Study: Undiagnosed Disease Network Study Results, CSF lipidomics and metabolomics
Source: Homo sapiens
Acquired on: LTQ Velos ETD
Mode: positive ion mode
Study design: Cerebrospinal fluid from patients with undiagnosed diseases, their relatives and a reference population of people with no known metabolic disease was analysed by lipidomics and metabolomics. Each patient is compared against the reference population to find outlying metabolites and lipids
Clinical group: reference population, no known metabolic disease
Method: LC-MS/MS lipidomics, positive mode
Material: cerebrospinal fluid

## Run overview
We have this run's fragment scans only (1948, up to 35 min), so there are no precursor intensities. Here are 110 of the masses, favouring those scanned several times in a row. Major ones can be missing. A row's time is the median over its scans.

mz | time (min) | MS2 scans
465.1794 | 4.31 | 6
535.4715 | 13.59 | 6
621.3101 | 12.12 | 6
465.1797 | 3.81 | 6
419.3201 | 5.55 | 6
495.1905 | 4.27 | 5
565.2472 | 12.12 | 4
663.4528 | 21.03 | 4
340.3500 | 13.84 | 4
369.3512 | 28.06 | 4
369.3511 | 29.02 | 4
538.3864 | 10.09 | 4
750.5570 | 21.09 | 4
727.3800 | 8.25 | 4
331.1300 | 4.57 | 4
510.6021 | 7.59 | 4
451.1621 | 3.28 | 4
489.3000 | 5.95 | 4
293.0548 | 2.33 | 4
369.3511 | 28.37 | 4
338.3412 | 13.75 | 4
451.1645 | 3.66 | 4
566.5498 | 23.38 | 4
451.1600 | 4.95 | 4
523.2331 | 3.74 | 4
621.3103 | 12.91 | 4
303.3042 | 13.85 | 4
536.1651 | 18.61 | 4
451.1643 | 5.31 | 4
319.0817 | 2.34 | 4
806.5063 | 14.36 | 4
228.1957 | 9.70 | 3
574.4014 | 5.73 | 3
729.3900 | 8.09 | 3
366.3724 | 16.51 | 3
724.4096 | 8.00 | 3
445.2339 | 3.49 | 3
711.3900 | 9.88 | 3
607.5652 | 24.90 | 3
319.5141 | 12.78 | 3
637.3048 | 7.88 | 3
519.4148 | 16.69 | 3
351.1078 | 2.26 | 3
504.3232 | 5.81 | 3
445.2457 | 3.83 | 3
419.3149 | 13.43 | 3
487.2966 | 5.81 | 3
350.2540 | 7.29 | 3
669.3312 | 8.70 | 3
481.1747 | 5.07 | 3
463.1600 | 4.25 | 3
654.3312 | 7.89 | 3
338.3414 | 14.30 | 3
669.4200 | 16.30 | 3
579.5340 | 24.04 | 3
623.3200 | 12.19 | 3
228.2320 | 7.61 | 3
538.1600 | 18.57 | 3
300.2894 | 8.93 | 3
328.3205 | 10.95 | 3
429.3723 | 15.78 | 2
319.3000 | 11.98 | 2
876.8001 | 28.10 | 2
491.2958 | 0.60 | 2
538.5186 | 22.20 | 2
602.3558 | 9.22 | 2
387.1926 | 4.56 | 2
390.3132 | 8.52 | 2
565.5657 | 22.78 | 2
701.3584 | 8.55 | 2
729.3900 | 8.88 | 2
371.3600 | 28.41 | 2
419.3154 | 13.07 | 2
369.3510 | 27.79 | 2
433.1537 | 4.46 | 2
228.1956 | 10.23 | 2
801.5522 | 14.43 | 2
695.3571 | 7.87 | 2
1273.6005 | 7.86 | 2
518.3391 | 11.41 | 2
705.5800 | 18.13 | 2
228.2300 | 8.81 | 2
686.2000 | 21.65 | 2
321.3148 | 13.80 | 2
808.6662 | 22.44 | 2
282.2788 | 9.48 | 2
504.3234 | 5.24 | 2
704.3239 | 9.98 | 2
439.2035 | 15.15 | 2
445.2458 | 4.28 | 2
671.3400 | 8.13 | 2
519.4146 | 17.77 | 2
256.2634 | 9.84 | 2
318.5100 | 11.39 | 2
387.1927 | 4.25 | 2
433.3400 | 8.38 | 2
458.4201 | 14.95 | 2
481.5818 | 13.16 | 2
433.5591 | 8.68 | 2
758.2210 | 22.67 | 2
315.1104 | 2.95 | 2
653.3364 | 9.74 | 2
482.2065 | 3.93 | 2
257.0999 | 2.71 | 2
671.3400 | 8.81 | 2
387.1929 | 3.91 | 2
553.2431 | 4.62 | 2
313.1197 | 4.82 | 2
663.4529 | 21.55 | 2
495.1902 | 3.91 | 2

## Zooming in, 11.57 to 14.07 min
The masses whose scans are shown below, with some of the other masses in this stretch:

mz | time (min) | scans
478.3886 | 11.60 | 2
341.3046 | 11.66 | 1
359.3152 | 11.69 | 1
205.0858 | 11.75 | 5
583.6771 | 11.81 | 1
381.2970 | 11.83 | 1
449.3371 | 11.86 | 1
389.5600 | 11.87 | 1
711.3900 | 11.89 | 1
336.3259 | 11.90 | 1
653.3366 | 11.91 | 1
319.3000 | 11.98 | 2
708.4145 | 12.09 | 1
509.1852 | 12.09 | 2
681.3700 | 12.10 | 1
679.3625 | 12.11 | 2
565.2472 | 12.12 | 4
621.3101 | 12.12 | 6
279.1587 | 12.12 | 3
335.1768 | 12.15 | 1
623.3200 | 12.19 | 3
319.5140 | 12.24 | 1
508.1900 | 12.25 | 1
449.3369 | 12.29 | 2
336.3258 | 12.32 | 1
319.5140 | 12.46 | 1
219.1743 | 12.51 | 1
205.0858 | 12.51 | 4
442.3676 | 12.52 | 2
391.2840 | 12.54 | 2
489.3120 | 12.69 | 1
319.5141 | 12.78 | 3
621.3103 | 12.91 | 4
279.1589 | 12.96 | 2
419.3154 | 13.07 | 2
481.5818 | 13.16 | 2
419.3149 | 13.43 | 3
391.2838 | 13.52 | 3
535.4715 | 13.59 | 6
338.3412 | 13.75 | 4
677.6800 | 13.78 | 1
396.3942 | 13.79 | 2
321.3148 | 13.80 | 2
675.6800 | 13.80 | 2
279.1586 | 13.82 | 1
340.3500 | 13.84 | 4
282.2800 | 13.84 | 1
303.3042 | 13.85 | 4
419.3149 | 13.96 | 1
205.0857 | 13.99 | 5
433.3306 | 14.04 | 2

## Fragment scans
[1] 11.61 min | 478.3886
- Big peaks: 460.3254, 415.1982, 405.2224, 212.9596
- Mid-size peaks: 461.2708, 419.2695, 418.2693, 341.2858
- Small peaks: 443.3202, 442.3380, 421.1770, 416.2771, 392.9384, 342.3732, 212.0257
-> Ion formula probably C29H52NO4+. Some main peaks are unassigned, so the spectrum may be mixed.

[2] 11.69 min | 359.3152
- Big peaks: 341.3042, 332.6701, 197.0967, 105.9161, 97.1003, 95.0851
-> Mass differences fit H2O to 341.3042. Assigned product ions: 341.3042 C21H41O3+, 97.1003 C7H13+, 95.0851 C7H11+. A weak lead: MG 18:0, C21H42O4, [M+H]+. (p = 0.63)

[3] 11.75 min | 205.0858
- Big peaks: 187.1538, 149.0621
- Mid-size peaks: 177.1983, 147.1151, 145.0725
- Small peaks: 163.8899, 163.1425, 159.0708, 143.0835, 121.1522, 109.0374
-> Ion formula probably C12H13O3+. This scan alone may not settle the call. Some main peaks are unassigned, so the spectrum may be mixed.

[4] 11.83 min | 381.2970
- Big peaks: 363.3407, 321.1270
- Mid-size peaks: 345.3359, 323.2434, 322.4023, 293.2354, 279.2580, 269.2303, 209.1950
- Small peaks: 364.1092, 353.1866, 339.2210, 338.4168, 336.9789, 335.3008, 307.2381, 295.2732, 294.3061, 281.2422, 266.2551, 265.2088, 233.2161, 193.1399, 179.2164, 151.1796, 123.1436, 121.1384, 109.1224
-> Ion formula probably C21H42NaO4+. Another ion of the same compound would help confirm this.

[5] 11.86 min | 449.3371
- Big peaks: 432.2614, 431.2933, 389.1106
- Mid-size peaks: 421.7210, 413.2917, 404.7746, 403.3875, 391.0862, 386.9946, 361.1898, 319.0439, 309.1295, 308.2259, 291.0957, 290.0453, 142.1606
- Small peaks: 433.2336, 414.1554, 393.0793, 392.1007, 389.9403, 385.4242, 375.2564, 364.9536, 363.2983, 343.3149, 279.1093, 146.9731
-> Ion formula probably C26H45N2O4+. This scan alone may not settle the call. Some main peaks are unassigned, so the spectrum may be mixed.

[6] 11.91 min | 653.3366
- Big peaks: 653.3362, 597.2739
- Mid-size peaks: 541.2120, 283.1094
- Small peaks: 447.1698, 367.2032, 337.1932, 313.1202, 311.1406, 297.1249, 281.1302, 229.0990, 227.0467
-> Mass differences fit C4H8 to 597.2739. Formula candidates: C34H55O8P2+, score 0.73. Top candidate: [M+H]+ of C34H54O8P2. Under C34H55O8P2+: fragment formulas: 597.2739 C30H47O8P2+, 283.1094 C14H20O4P+.

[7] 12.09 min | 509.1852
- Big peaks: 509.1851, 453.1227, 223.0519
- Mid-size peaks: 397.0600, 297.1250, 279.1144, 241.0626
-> Reads as metal adduct ion. (p = 0.66)

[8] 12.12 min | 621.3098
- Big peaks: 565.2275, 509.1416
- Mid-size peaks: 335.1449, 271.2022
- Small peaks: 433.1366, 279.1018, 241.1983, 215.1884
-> Ion formula C33H51O7P2+; adduct and structure open. This scan alone may not settle the call. Some main peaks are unassigned, so the spectrum may be mixed.

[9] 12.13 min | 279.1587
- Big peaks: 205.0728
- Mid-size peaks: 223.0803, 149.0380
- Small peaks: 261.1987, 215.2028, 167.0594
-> Ion formula C16H23O4+; adduct and structure open. This scan alone may not settle the call. Some main peaks are unassigned, so the spectrum may be mixed.

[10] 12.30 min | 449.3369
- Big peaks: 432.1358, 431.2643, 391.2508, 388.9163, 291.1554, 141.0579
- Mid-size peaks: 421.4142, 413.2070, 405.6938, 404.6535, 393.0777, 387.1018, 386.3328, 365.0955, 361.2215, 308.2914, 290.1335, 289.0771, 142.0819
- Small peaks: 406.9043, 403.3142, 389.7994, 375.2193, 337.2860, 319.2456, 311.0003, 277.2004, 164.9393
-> Ion formula probably C26H45N2O4+. This scan alone may not settle the call. Some main peaks are unassigned, so the spectrum may be mixed.

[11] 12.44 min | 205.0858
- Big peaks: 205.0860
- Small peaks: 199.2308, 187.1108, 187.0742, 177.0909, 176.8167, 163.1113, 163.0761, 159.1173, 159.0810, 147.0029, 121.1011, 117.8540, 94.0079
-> Mass differences fit H2O to 187.0742, CO to 177.0909, C2H2O to 163.0761, CH2O2 to 159.0810. Fragment formulas: 177.0909 C11H13O2+, 159.0810 C11H11O+. Ion formula C12H13O3+; adduct and structure open.

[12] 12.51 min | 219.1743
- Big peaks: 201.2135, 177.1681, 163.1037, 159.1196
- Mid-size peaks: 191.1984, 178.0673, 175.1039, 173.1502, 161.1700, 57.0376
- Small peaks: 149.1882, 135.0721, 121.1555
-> Ion formula probably C15H23O+. This scan alone may not settle the call. Some main peaks are unassigned, so the spectrum may be mixed.

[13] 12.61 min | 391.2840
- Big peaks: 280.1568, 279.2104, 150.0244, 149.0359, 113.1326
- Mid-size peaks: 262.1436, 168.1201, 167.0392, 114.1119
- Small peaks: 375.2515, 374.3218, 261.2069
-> C24H39O4+; most likely C24H38O4 as [M+H]+. No structure assigned. Some main peaks are unassigned, so the spectrum may be mixed.

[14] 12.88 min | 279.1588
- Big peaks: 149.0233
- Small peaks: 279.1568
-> C16H23O4+; most likely C16H22O4 as [M+H]+. No structure assigned. (p = 0.84). Class: Benzene and substituted derivatives.
Chance of each structure for C16H22O4 [M+H]+: Dibutyl phthalate, CCCCOC(=O)c1ccccc1C(=O)OCCCC 0.34; Diisobutyl phthalate, CC(C)COC(=O)c1ccccc1C(=O)OCC(C)C 0.05; Octyl hydrogen phthalate, CCCCCCCCOC(=O)c1ccccc1C(=O)O 0.05; something else 0.56

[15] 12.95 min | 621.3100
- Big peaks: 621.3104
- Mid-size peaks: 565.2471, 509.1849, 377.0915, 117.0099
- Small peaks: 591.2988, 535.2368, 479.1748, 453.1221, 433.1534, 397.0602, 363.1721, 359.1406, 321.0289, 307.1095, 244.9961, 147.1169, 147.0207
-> Mass differences fit CH2O to 591.2988, C4H8 to 565.2471. C33H51O7P2+; most likely C33H50O7P2 as [M+H]+. No structure assigned. This scan alone may not settle the call. (p = 0.71).
Chance of each structure for C33H50O7P2 [M+H]+: CC(C)(C)c1ccc(OP2OCC3(CO2)COP(=O)(Oc2ccc(C(C)(C)C)cc2C(C)(C)C)OC3)c(C(C)(C)C)c1 0.26; CC(C)(C)c1ccc(OP2(=O)OCC3(CO2)COP(=O)(c2ccc(C(C)(C)C)cc2C(C)(C)C)OC3)c(C(C)(C)C)c1 (in silico) 0.03; something else 0.71

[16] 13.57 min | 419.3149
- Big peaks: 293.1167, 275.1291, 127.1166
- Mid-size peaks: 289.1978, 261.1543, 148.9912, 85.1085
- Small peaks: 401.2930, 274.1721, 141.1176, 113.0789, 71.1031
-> Ion formula probably C26H43O4+. This scan alone may not settle the call. Some main peaks are unassigned, so the spectrum may be mixed.

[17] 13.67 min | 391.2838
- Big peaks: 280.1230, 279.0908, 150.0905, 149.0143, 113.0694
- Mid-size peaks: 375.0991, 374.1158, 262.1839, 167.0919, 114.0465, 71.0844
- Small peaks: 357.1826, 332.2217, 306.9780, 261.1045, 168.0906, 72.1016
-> Ion formula probably C24H39O4+. This scan alone may not settle the call. Some main peaks are unassigned, so the spectrum may be mixed.

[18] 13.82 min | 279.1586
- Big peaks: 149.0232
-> Tentatively Dibutyl phthalate, CCCCOC(=O)c1ccccc1C(=O)OCCCC or a related isomer (C16H22O4, [M+H]+). (p = 0.52) Class: Benzene and substituted derivatives.

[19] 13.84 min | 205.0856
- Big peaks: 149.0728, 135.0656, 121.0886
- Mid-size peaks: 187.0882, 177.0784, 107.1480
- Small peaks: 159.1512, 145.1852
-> Ion formula C12H13O3+; adduct and structure open. This scan alone may not settle the call. Some main peaks are unassigned, so the spectrum may be mixed.

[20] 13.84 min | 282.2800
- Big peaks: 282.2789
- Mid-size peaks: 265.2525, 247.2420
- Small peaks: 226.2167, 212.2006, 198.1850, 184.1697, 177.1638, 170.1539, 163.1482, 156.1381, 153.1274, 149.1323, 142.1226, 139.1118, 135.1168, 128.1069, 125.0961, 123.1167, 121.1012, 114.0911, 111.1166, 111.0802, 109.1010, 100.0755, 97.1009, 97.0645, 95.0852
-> Mass differences fit NH3 to 265.2525, H2O + NH3 to 247.2420. C18H36NO+; most likely C18H35NO as [M+H]+. No structure assigned. This scan alone may not settle the call. (p = 0.79)

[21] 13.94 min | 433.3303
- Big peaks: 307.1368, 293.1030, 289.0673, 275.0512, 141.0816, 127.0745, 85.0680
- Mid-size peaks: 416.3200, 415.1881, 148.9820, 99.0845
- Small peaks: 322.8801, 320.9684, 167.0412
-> Ion formula probably C27H45O4+. Some main peaks are unassigned, so the spectrum may be mixed.

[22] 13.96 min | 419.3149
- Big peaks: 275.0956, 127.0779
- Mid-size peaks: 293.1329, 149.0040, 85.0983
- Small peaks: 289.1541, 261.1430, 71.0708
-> Ion formula probably C26H43O4+. This scan alone may not settle the call. Some main peaks are unassigned, so the spectrum may be mixed.

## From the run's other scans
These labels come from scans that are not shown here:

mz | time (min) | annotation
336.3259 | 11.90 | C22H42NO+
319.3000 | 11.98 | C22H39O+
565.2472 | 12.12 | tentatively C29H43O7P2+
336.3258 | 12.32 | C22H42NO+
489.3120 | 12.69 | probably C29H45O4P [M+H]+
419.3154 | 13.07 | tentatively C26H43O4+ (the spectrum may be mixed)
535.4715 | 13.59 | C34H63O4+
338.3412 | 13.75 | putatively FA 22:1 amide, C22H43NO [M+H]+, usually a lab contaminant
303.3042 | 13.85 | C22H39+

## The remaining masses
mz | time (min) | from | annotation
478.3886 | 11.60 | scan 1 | tentatively C29H52NO4+ (the spectrum may be mixed)
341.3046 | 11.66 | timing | probably [M+H-H2O]+ of the molecule that gives 359.3152 (tentatively MG 18:0)
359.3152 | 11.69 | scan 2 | tentatively MG 18:0, C21H42O4 [M+H]+
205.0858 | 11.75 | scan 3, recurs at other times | tentatively C12H13O3+ (the spectrum may be mixed) (perhaps background, or a peak's tail)
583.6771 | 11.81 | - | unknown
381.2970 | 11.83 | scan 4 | tentatively C21H42NaO4+
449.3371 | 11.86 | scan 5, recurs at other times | tentatively C26H45N2O4+ (the spectrum may be mixed) (perhaps background, or a peak's tail)
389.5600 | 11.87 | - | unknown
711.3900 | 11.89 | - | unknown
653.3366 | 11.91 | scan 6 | unknown
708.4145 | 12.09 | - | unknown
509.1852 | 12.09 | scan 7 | probably a metal adduct ion
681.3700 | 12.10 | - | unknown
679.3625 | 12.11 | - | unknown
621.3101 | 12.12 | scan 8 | probably C33H51O7P2+ (the spectrum may be mixed)
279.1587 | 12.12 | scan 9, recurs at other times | probably C16H23O4+ (the spectrum may be mixed) (perhaps background, or a peak's tail)
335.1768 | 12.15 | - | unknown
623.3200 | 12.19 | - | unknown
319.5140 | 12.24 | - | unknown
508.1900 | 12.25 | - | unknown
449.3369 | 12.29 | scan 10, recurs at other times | tentatively C26H45N2O4+ (the spectrum may be mixed) (perhaps background, or a peak's tail)
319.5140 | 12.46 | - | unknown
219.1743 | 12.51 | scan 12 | tentatively C15H23O+ (the spectrum may be mixed)
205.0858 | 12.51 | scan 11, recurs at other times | probably C12H13O3+ (perhaps background, or a peak's tail)
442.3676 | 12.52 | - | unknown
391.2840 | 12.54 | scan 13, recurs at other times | probably C24H38O4 [M+H]+ (the spectrum may be mixed) (perhaps background, or a peak's tail)
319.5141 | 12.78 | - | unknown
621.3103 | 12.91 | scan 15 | probably C33H50O7P2 [M+H]+
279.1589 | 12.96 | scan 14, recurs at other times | probably C16H22O4 [M+H]+ (perhaps background, or a peak's tail)
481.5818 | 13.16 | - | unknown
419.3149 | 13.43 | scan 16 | tentatively C26H43O4+ (the spectrum may be mixed)
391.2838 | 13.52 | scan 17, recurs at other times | tentatively C24H39O4+ (the spectrum may be mixed) (perhaps background, or a peak's tail)
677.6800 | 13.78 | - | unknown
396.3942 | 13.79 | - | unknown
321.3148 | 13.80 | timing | probably [M+H-NH3]+ of the molecule that gives 338.3412 (putatively FA 22:1 amide), usually a lab contaminant
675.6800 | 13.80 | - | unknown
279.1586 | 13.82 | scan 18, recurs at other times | tentatively Dibutyl phthalate or an isomer, C16H22O4 [M+H]+, usually a lab contaminant (perhaps background, or a peak's tail)
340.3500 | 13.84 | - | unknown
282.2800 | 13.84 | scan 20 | probably C18H35NO [M+H]+
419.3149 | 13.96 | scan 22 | tentatively C26H43O4+ (the spectrum may be mixed)
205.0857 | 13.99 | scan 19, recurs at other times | probably C12H13O3+ (the spectrum may be mixed) (perhaps background, or a peak's tail)
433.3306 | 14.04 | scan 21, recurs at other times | tentatively C27H45O4+ (the spectrum may be mixed) (perhaps background, or a peak's tail)

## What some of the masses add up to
- At 11.69 min, 2 masses probably come from one molecule, tentatively MG 18:0 (C21H42O4): 359.3152 [M+H]+ and 341.3046 [M+H-H2O]+.
- At 13.75 min, 2 masses probably come from one molecule, putatively FA 22:1 amide (C22H43NO), usually a lab contaminant: 338.3412 [M+H]+ and 321.3148 [M+H-NH3]+.